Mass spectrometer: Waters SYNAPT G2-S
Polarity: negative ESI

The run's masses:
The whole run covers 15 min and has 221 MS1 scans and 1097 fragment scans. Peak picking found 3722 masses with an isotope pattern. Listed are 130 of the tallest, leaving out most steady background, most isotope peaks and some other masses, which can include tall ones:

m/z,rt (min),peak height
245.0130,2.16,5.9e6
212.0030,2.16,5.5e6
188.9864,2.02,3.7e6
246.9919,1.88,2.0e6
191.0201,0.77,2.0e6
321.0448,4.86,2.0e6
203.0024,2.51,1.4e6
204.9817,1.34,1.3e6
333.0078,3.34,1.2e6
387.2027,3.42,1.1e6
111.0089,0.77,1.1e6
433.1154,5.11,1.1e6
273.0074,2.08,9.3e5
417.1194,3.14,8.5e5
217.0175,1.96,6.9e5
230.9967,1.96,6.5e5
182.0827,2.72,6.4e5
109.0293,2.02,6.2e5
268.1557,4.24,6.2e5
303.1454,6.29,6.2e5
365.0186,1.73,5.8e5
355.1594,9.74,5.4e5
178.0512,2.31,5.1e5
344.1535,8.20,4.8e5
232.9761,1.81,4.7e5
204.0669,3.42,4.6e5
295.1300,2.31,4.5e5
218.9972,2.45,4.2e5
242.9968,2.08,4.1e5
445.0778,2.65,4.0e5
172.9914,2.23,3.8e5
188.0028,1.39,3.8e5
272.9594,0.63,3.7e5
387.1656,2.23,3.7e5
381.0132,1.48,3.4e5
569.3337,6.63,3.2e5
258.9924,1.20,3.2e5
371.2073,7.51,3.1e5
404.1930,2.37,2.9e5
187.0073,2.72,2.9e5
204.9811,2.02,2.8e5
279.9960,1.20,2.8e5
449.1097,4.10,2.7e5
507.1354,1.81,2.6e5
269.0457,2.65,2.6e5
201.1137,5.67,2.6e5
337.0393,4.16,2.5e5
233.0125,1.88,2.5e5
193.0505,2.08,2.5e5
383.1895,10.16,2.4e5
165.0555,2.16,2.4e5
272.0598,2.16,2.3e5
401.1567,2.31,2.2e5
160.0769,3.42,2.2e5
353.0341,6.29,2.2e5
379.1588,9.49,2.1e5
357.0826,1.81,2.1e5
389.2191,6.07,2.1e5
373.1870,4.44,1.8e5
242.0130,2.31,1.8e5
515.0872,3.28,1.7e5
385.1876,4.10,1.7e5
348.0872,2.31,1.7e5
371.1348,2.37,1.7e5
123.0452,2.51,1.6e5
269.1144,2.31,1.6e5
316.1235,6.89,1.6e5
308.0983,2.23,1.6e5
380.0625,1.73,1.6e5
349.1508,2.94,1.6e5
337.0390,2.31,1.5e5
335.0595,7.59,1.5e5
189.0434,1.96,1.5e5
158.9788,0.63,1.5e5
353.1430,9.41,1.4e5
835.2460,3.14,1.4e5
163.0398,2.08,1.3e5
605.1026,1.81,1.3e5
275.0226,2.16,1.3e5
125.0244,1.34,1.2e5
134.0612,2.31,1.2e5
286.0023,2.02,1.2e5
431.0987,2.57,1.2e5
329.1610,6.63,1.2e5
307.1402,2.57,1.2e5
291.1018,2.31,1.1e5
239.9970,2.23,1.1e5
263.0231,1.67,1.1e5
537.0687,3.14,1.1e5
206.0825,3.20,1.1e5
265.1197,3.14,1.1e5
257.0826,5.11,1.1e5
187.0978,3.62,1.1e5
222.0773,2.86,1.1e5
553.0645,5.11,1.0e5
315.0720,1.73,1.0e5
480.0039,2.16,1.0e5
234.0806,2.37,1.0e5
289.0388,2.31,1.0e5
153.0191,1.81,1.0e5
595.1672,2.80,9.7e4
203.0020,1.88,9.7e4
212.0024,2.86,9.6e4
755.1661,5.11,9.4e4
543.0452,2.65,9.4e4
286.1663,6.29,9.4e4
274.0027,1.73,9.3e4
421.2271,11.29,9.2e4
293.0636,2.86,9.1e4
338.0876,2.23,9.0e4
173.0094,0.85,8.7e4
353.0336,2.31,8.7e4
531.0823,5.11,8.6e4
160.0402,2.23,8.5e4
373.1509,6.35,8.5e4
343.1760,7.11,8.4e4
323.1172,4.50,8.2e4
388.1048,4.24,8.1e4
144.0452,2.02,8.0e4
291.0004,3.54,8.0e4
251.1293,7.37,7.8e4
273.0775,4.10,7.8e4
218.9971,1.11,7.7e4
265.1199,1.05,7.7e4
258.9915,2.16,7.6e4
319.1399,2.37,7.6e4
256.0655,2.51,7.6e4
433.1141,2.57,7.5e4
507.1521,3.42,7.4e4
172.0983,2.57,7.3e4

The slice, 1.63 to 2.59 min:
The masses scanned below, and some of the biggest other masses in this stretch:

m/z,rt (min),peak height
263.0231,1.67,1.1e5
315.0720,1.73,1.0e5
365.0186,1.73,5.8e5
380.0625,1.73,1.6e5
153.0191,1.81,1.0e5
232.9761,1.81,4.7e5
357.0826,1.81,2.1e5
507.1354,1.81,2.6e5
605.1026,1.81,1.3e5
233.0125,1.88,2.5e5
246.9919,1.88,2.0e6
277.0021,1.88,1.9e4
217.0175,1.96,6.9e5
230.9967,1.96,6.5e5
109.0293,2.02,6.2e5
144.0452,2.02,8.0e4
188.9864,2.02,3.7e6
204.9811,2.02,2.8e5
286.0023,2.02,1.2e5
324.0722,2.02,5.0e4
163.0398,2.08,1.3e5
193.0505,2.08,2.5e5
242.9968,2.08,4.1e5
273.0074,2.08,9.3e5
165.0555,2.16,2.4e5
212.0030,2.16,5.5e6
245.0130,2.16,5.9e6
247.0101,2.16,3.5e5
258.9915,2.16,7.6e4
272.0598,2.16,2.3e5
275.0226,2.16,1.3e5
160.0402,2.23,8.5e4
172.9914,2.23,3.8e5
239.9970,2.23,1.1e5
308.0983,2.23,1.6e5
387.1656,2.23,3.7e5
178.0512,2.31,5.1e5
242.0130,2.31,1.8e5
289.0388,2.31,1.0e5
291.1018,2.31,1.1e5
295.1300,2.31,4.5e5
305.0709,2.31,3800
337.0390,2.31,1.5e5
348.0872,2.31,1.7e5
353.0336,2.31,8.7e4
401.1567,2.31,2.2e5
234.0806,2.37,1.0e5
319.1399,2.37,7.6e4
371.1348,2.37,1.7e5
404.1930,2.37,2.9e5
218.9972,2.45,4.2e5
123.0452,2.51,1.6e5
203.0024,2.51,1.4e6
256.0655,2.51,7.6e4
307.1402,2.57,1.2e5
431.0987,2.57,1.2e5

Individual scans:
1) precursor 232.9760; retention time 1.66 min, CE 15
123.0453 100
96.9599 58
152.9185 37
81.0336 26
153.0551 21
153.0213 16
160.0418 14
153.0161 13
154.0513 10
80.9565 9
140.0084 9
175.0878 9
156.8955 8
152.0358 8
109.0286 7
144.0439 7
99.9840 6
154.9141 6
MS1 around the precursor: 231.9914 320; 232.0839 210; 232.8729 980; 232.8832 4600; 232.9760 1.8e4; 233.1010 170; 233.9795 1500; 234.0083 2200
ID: Ion formula C7H5O7S-; adduct and structure open. A better scan would help confirm this. Much of the strong signal is not assigned to this ion.

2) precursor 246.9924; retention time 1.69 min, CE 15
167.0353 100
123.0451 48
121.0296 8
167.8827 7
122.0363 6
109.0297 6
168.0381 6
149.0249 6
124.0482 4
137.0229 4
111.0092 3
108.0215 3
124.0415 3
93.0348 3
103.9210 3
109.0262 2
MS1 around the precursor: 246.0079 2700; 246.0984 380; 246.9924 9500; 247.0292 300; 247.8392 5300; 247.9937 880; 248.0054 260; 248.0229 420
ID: Ion formula C8H7O7S-; adduct and structure open. Class: Organic sulfuric acids and derivatives.
Peaks: 109.0297: C6H5O2-; 121.0296: C7H5O2-; 123.0451: C7H7O2-; 149.0249: C8H5O3- (H2O4S lost); 167.0353: C8H7O4- (SO3 lost)

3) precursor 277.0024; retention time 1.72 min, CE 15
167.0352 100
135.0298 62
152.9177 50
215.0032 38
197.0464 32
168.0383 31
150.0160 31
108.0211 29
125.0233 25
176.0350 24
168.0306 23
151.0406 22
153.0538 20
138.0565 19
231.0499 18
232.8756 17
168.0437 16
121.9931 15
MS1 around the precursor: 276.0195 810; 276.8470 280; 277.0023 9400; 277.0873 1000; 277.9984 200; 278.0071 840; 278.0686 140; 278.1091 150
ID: Ion formula probably C9H9O8S-.

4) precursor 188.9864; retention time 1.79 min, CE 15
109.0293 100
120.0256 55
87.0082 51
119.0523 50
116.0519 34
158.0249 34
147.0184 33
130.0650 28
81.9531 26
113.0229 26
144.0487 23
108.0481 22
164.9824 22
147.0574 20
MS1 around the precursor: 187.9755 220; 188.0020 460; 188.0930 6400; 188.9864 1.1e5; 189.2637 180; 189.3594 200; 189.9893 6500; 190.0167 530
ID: Ion formula probably C6H5O5S-. Much of the strong signal is not assigned to this ion.

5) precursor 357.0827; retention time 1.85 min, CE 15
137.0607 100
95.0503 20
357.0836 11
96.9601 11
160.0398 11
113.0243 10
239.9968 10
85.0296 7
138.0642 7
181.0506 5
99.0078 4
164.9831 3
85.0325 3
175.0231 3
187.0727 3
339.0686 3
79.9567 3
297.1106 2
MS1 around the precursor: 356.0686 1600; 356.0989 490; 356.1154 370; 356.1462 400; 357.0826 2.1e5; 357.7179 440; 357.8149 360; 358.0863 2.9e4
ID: Likely formula C15H18O10 ([M-H]-, ion C15H17O10-).
Peaks: 85.0296: C4H5O2-; 95.0503: C6H7O-; 99.0078: C4H3O3-; 113.0243: C5H5O3-; 137.0607: C8H9O2-; 181.0506: C9H9O4-; 357.0836: C15H17O10- precursor

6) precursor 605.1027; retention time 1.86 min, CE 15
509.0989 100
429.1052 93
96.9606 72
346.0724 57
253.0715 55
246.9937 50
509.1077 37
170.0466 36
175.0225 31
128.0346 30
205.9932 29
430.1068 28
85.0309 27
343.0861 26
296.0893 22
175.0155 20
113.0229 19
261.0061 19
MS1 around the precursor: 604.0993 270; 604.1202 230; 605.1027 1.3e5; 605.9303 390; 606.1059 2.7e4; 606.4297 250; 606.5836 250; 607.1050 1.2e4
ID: No confident match or formula.

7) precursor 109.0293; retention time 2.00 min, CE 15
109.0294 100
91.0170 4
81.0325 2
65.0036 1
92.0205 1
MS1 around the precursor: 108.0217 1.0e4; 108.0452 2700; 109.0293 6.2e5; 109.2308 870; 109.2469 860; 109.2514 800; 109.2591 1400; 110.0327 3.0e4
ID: This mass peaks at the same time as that of scan 4, which has this ion among its fragments, so it may be a piece formed before the scan. Without that clue: Ion formula C6H5O2-; adduct and structure open. A better scan would help confirm this.

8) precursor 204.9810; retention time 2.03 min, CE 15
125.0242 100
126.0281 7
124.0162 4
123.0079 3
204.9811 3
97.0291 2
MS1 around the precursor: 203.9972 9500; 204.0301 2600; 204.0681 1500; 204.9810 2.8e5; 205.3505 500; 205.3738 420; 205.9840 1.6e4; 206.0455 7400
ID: Likely formula C6H6O6S ([M-H]-, ion C6H5O6S-). Class: Organic sulfuric acids and derivatives.
Peaks: 125.0242: C6H5O3- (SO3 lost); 204.9811: C6H5O6S- precursor
Candidates for C6H6O6S [M-H]-, with the chance of each: Pyrogallol-2-O-sulfate, O=S(=O)(O)Oc1c(O)cccc1O 6%; 4-hydroxycatechol sulfate, O=S(=O)(O)Oc1cc(O)ccc1O 6%; Pyrogallol-1-O-sulphate, O=S(=O)(O)Oc1cccc(O)c1O 4%; (3,4-dihydroxyphenyl) hydrogen sulfate, O=S(=O)(O)Oc1ccc(O)c(O)c1 (in silico) 4%; something else 80%

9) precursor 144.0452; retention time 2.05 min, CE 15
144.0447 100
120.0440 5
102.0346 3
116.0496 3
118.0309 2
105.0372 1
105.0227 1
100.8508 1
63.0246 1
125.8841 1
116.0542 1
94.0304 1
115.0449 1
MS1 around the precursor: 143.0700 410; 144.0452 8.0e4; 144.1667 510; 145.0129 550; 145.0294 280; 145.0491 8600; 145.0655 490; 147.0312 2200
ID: Likely formula C9H7NO ([M-H]-, ion C9H6NO-).

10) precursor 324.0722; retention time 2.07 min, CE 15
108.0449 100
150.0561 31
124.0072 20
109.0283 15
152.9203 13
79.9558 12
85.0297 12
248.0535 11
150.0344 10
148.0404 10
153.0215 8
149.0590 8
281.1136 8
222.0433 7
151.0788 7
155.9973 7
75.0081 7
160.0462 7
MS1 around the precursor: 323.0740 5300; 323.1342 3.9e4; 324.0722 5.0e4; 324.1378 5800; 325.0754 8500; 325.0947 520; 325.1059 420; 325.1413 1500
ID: Unknown.

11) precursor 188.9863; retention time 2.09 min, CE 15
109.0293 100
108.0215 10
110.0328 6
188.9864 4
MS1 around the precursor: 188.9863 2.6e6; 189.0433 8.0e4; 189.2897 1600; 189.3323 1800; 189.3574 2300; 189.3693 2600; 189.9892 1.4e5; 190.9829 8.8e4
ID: Likely formula C6H6O5S ([M-H]-, ion C6H5O5S-).
Peaks: 109.0293: C6H5O2- (SO3 lost); 188.9864: C6H5O5S- precursor
Candidates for C6H6O5S [M-H]-, with the chance of each: Quinol sulfate, O=S(=O)(O)Oc1ccc(O)cc1 19%; Dobesilic acid, O=S(=O)(O)c1cc(O)ccc1O 9%; resorcinol sulfate, O=S(=O)(O)Oc1cccc(O)c1 6%; something else 66%

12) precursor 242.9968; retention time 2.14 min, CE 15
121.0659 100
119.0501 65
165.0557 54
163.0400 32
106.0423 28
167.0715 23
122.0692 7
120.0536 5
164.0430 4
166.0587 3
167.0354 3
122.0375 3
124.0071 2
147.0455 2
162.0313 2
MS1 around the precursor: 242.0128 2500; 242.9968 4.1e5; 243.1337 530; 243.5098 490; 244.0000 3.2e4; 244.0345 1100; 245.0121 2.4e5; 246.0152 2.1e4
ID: Likely formula C9H8O6S ([M-H]-, ion C9H7O6S-). Much of the strong signal is not assigned to this ion.

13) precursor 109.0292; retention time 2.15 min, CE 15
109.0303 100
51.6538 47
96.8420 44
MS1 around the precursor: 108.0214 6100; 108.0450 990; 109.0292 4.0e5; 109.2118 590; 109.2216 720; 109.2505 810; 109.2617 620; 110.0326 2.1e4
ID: Comes out with scan 11, which has this ion among its fragments, so it may be a piece broken off in the ion source. From this scan alone: Ion formula C6H5O2-; adduct and structure open. A better scan would help confirm this.

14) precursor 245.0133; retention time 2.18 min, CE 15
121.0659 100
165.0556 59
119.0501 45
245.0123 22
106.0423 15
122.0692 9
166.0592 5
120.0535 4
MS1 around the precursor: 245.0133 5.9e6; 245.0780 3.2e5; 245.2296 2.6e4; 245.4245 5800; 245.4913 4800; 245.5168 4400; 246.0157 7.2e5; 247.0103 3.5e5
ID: Likely 3-(3-Hydroxyphenyl)propionic acid sulfate, O=C(O)CCc1cccc(OS(=O)(=O)O)c1 (C9H10O6S, [M-H]-). Class: Phenylpropanoic acids.
Peaks: 119.0501: C8H7O-; 121.0659: C8H9O-; 165.0556: C9H9O3- (SO3 lost); 245.0123: C9H9O6S- precursor
Candidates for C9H10O6S [M-H]-, with the chance of each: 3-(3-Hydroxyphenyl)propionic acid sulfate, O=C(O)CCc1cccc(OS(=O)(=O)O)c1 82%; something else 18%

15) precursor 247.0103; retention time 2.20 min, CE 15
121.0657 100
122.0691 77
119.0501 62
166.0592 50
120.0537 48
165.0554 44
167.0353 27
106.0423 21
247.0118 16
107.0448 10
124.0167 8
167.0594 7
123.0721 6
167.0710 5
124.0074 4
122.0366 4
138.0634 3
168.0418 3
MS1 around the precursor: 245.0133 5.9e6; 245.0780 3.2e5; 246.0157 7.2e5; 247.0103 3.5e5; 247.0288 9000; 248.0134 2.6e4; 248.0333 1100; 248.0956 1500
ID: [M-H]- of C9H10O6S; best candidate, uncertain: 3-(3-Hydroxyphenyl)propionic acid sulfate, O=C(O)CCc1cccc(OS(=O)(=O)O)c1. What was isolated is the M+2 isotope of that ion.

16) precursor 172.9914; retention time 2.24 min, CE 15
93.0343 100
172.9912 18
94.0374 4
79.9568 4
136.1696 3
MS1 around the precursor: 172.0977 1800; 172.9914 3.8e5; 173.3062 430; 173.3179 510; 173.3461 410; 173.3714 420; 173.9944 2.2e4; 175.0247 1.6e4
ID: Likely formula C6H6O4S ([M-H]-, ion C6H5O4S-). Class: Organic sulfuric acids and derivatives. A better scan would help confirm this.
Peaks: 93.0343: C6H5O- (SO3 lost); 172.9912: C6H5O4S- precursor
Candidates for C6H6O4S [M-H]-, with the chance of each: Phenylsulfate, O=S(=O)(O)Oc1ccccc1 31%; O-phenolsulfonic acid, O=S(=O)(O)c1ccccc1O 3%; something else 66%

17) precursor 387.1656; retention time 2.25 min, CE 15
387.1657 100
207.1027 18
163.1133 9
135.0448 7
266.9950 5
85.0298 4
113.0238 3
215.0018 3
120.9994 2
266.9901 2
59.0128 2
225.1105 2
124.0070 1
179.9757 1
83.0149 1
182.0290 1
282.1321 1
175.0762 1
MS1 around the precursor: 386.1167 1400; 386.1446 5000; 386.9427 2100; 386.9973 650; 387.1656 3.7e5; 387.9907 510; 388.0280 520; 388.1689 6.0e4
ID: Likely formula C18H28O9 ([M-H]-, ion C18H27O9-).
Peaks: 59.0128: C2H3O2-; 83.0149: C4H3O2-; 85.0298: C4H5O2-; 113.0238: C5H5O3-; 135.0448: C8H7O2-; 163.1133: C11H15O-; 175.0762: C11H11O2-; 207.1027: C12H15O3-; 387.1657: C18H27O9- precursor

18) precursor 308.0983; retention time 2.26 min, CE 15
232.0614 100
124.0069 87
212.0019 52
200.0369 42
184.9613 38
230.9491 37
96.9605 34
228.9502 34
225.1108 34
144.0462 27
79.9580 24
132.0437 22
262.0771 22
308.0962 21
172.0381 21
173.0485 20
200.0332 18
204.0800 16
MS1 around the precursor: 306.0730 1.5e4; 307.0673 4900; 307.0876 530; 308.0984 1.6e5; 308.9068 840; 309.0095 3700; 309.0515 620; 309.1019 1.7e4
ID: Formula candidates: C15H18NO4S-, score 0.09.

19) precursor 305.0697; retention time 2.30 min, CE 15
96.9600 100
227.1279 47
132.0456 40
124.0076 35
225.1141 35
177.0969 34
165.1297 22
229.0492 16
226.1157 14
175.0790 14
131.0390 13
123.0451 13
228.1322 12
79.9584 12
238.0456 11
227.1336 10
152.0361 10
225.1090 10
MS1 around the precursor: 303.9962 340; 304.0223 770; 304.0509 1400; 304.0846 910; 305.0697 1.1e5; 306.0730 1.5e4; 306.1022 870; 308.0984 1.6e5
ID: Ion formula C12H17O7S-; adduct and structure open. A better scan would help confirm this.

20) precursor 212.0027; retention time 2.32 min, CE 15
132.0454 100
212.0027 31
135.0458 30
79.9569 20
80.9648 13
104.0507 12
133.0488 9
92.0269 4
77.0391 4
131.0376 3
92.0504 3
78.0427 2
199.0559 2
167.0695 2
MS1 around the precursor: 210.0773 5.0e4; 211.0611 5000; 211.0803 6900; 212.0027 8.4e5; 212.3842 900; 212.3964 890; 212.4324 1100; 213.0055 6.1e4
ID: [M-H]- of C8H7NO4S; best candidate, uncertain: Indoxyl sulfate, O=S(=O)(O)Oc1c[nH]c2ccccc12.
Peaks: 77.0391: C6H5-; 80.9648: HO3S-; 104.0507: C7H6N-; 132.0454: C8H6NO- (SO3 lost); 212.0027: C8H6NO4S- precursor
Candidates for C8H7NO4S [M-H]-, with the chance of each: Indoxyl sulfate, O=S(=O)(O)Oc1c[nH]c2ccccc12 57%; something else 43%

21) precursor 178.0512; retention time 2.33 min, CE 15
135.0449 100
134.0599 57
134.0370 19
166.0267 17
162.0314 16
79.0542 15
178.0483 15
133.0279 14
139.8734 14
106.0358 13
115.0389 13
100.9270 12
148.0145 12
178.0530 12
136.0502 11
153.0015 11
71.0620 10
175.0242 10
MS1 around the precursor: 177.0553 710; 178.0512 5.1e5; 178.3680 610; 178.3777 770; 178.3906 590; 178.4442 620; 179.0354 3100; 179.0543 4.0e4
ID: Likely formula C9H9NO3 ([M-H]-, ion C9H8NO3-).
Peaks: 79.0542: C6H7- (C3HNO3 lost); 134.0599: C8H8NO- (CO2 lost); 135.0449: C8H7O2- (HNCO lost); 178.0530: C9H8NO3- precursor
Candidates for C9H9NO3 [M-H]-, with the chance of each: 3-(3,4-dihydroxyphenyl)prop-2-enamide, NC(=O)C=Cc1ccc(O)c(O)c1 16%; 3-(2,5-dihydroxyphenyl)prop-2-enamide, NC(=O)C=Cc1cc(O)ccc1O 4%; something else 80%

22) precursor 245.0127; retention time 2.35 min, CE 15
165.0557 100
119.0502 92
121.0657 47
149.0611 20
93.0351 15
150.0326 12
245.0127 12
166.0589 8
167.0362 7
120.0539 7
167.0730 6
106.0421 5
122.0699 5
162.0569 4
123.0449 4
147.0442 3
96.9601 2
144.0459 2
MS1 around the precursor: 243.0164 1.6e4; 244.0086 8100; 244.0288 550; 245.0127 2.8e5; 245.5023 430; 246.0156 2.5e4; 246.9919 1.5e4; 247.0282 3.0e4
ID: Likely 3-(3-Hydroxyphenyl)propionic acid sulfate, O=C(O)CCc1cccc(OS(=O)(=O)O)c1 (C9H10O6S, [M-H]-). Class: Phenylpropanoic acids. A better scan would help confirm this.
Peaks: 93.0351: C6H5O-; 119.0502: C8H7O-; 121.0657: C8H9O-; 149.0611: C9H9O2- (O4S lost); 165.0557: C9H9O3- (SO3 lost); 167.0362: C8H7O4- (CH2O2S lost); 245.0127: C9H9O6S- precursor
Candidates for C9H10O6S [M-H]-, with the chance of each: 3-(3-Hydroxyphenyl)propionic acid sulfate, O=C(O)CCc1cccc(OS(=O)(=O)O)c1 78%; something else 22%

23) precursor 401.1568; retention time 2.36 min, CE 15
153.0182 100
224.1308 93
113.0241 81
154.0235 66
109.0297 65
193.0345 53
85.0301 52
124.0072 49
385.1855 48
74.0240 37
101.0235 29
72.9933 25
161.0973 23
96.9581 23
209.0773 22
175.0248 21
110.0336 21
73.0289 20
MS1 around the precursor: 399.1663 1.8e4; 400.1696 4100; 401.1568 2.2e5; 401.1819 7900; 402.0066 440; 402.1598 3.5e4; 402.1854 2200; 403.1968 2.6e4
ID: Formula candidates: C17H25N2O9-, score 0.40; C18H29N2O4S2-, score 0.09.

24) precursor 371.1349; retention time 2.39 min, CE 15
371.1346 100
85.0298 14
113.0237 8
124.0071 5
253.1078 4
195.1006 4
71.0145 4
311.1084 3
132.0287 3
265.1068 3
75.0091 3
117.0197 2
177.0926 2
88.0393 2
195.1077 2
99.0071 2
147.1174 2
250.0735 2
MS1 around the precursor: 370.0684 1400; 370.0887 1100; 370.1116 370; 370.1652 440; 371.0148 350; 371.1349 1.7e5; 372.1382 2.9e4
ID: Likely formula C17H24O9 ([M-H]-, ion C17H23O9-).
Peaks: 71.0145: C3H3O2-; 75.0091: C2H3O3-; 85.0298: C4H5O2-; 113.0237: C5H5O3-; 117.0197: C4H5O4-; 147.1174: C11H15-; 177.0926: C11H13O2-; 253.1078: C13H17O5-; 265.1068: C14H17O5-; 371.1346: C17H23O9- precursor

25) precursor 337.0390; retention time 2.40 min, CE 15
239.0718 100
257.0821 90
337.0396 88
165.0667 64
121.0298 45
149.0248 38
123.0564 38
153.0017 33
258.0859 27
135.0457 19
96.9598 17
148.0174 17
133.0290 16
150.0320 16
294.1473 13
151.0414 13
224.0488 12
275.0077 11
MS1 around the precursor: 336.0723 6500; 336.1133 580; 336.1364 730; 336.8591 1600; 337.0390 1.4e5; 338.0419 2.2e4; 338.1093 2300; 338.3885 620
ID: Ion formula probably C15H13O7S-.
Peaks: 96.9598: HO4S-; 121.0298: C7H5O2-; 133.0290: C8H5O2-; 135.0457: C8H7O2-; 149.0248: C8H5O3-; 151.0414: C8H7O3-; 153.0017: C7H5O2S-; 239.0718: C15H11O3- (H2O4S lost); 257.0821: C15H13O4- (SO3 lost); 337.0396: C15H13O7S- precursor

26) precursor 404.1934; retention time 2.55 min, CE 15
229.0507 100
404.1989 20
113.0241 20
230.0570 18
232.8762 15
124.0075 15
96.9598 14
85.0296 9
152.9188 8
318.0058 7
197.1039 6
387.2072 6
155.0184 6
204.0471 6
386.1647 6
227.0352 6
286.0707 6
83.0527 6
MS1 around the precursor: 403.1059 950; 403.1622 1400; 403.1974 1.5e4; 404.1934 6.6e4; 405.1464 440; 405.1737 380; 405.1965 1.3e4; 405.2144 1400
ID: Ion formula C18H30NO9-; adduct and structure open. A better scan would help confirm this. Much of the strong signal is not assigned to this ion.

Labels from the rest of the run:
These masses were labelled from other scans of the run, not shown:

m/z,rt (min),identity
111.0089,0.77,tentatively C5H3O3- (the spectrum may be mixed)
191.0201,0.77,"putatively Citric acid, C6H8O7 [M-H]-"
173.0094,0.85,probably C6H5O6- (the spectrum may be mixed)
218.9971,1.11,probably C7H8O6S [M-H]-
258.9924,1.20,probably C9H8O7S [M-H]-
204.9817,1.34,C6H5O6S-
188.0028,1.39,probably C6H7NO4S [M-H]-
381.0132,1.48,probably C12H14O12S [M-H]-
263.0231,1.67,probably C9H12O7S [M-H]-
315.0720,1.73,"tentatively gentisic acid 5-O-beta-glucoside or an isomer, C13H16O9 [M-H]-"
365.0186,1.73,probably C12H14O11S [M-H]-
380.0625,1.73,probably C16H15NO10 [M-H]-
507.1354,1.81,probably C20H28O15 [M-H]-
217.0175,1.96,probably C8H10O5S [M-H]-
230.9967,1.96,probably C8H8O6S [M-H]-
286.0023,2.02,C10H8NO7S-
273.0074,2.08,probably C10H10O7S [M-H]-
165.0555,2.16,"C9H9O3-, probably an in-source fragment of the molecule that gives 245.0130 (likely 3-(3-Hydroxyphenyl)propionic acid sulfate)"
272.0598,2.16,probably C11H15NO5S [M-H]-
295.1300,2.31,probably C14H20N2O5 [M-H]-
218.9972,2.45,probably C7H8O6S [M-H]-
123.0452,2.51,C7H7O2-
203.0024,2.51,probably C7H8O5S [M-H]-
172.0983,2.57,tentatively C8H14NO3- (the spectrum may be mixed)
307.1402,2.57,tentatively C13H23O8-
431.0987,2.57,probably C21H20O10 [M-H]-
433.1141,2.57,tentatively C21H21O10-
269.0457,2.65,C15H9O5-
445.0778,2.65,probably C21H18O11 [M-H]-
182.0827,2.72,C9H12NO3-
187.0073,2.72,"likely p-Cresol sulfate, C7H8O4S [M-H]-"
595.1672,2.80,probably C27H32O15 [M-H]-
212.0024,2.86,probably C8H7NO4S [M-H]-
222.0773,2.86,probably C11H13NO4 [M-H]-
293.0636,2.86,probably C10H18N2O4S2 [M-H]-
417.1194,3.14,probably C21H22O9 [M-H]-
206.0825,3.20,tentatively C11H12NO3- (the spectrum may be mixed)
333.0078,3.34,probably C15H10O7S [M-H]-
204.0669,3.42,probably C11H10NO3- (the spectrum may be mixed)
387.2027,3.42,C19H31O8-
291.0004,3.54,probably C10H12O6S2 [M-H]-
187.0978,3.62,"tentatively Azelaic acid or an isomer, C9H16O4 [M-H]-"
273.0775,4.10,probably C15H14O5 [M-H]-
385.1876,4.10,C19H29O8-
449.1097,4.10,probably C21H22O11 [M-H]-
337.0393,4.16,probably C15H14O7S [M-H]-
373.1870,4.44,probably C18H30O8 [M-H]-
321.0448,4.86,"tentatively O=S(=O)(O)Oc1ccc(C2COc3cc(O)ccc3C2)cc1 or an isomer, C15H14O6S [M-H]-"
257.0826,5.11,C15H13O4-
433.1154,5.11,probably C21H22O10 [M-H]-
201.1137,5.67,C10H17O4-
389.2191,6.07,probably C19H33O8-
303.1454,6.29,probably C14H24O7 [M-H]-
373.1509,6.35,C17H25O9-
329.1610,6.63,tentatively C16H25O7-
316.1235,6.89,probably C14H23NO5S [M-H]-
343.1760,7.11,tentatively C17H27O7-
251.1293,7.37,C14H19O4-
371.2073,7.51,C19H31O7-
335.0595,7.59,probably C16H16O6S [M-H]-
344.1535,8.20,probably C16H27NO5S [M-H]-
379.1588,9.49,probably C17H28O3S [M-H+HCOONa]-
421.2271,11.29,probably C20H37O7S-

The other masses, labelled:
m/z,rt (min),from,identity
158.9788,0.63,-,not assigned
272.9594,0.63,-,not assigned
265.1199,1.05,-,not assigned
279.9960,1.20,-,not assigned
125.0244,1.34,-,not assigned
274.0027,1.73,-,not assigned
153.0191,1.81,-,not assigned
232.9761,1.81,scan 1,probably C7H5O7S- (the spectrum may be mixed)
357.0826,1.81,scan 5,probably C15H18O10 [M-H]-
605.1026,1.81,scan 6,not assigned
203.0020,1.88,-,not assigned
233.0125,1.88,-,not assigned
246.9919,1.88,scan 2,C8H7O7S-
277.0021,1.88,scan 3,tentatively C9H9O8S-
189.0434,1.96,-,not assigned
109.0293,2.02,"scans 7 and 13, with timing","C6H5O2-, probably an in-source fragment of the molecule that gives 188.9864 (C6H6O5S)"
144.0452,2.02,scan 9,probably C9H7NO [M-H]-
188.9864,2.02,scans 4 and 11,probably C6H6O5S [M-H]-
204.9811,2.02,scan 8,probably C6H6O6S [M-H]-
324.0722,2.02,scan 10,not assigned
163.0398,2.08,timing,probably an in-source fragment of the molecule that gives 242.9968 (C9H8O6S)
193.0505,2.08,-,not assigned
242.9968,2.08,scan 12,probably C9H8O6S [M-H]- (the spectrum may be mixed)
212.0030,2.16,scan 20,"tentatively Indoxyl sulfate, C8H7NO4S [M-H]-"
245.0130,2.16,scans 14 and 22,"likely 3-(3-Hydroxyphenyl)propionic acid sulfate, C9H10O6S [M-H]-"
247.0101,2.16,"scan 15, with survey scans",probably an isotope peak of 245.0130
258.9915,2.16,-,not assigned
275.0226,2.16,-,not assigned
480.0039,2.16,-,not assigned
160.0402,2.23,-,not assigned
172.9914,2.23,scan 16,probably C6H6O4S [M-H]-
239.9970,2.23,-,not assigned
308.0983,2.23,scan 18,not assigned
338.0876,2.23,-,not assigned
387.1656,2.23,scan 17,probably C18H28O9 [M-H]-
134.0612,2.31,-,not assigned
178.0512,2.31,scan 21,probably C9H9NO3 [M-H]-
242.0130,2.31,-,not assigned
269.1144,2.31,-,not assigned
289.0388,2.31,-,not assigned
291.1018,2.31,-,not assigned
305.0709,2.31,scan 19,probably C12H17O7S-
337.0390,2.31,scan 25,tentatively C15H13O7S-
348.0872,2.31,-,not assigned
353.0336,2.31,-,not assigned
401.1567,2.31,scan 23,not assigned
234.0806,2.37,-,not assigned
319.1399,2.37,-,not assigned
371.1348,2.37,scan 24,probably C17H24O9 [M-H]-
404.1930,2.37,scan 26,probably C18H30NO9- (the spectrum may be mixed)
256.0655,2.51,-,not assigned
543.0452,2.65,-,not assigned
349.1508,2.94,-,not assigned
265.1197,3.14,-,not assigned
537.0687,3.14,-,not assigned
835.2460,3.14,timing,probably [2M-H]- of the molecule that gives 417.1194 (C21H22O9)
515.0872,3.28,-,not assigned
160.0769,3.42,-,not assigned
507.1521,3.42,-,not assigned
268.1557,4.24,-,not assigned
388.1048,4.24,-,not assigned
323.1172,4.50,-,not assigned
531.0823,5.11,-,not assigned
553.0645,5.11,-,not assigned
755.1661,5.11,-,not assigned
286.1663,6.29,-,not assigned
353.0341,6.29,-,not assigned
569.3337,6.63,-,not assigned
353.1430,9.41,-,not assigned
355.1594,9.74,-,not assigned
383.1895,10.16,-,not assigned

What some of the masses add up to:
- At 2.02 min, 2 masses probably come from one molecule, C6H6O5S: 188.9864 [M-H]- and 109.0293 fragment.
- At 2.08 min, 2 masses probably come from one molecule, C9H8O6S: 242.9968 [M-H]- and 163.0398 fragment.
- At 2.16 min, 2 masses probably come from one molecule, likely 3-(3-Hydroxyphenyl)propionic acid sulfate (C9H10O6S): 245.0130 [M-H]- and 165.0555 fragment.
- At 3.14 min, 2 masses probably come from one molecule, C21H22O9: 417.1194 [M-H]- and 835.2460 [2M-H]-.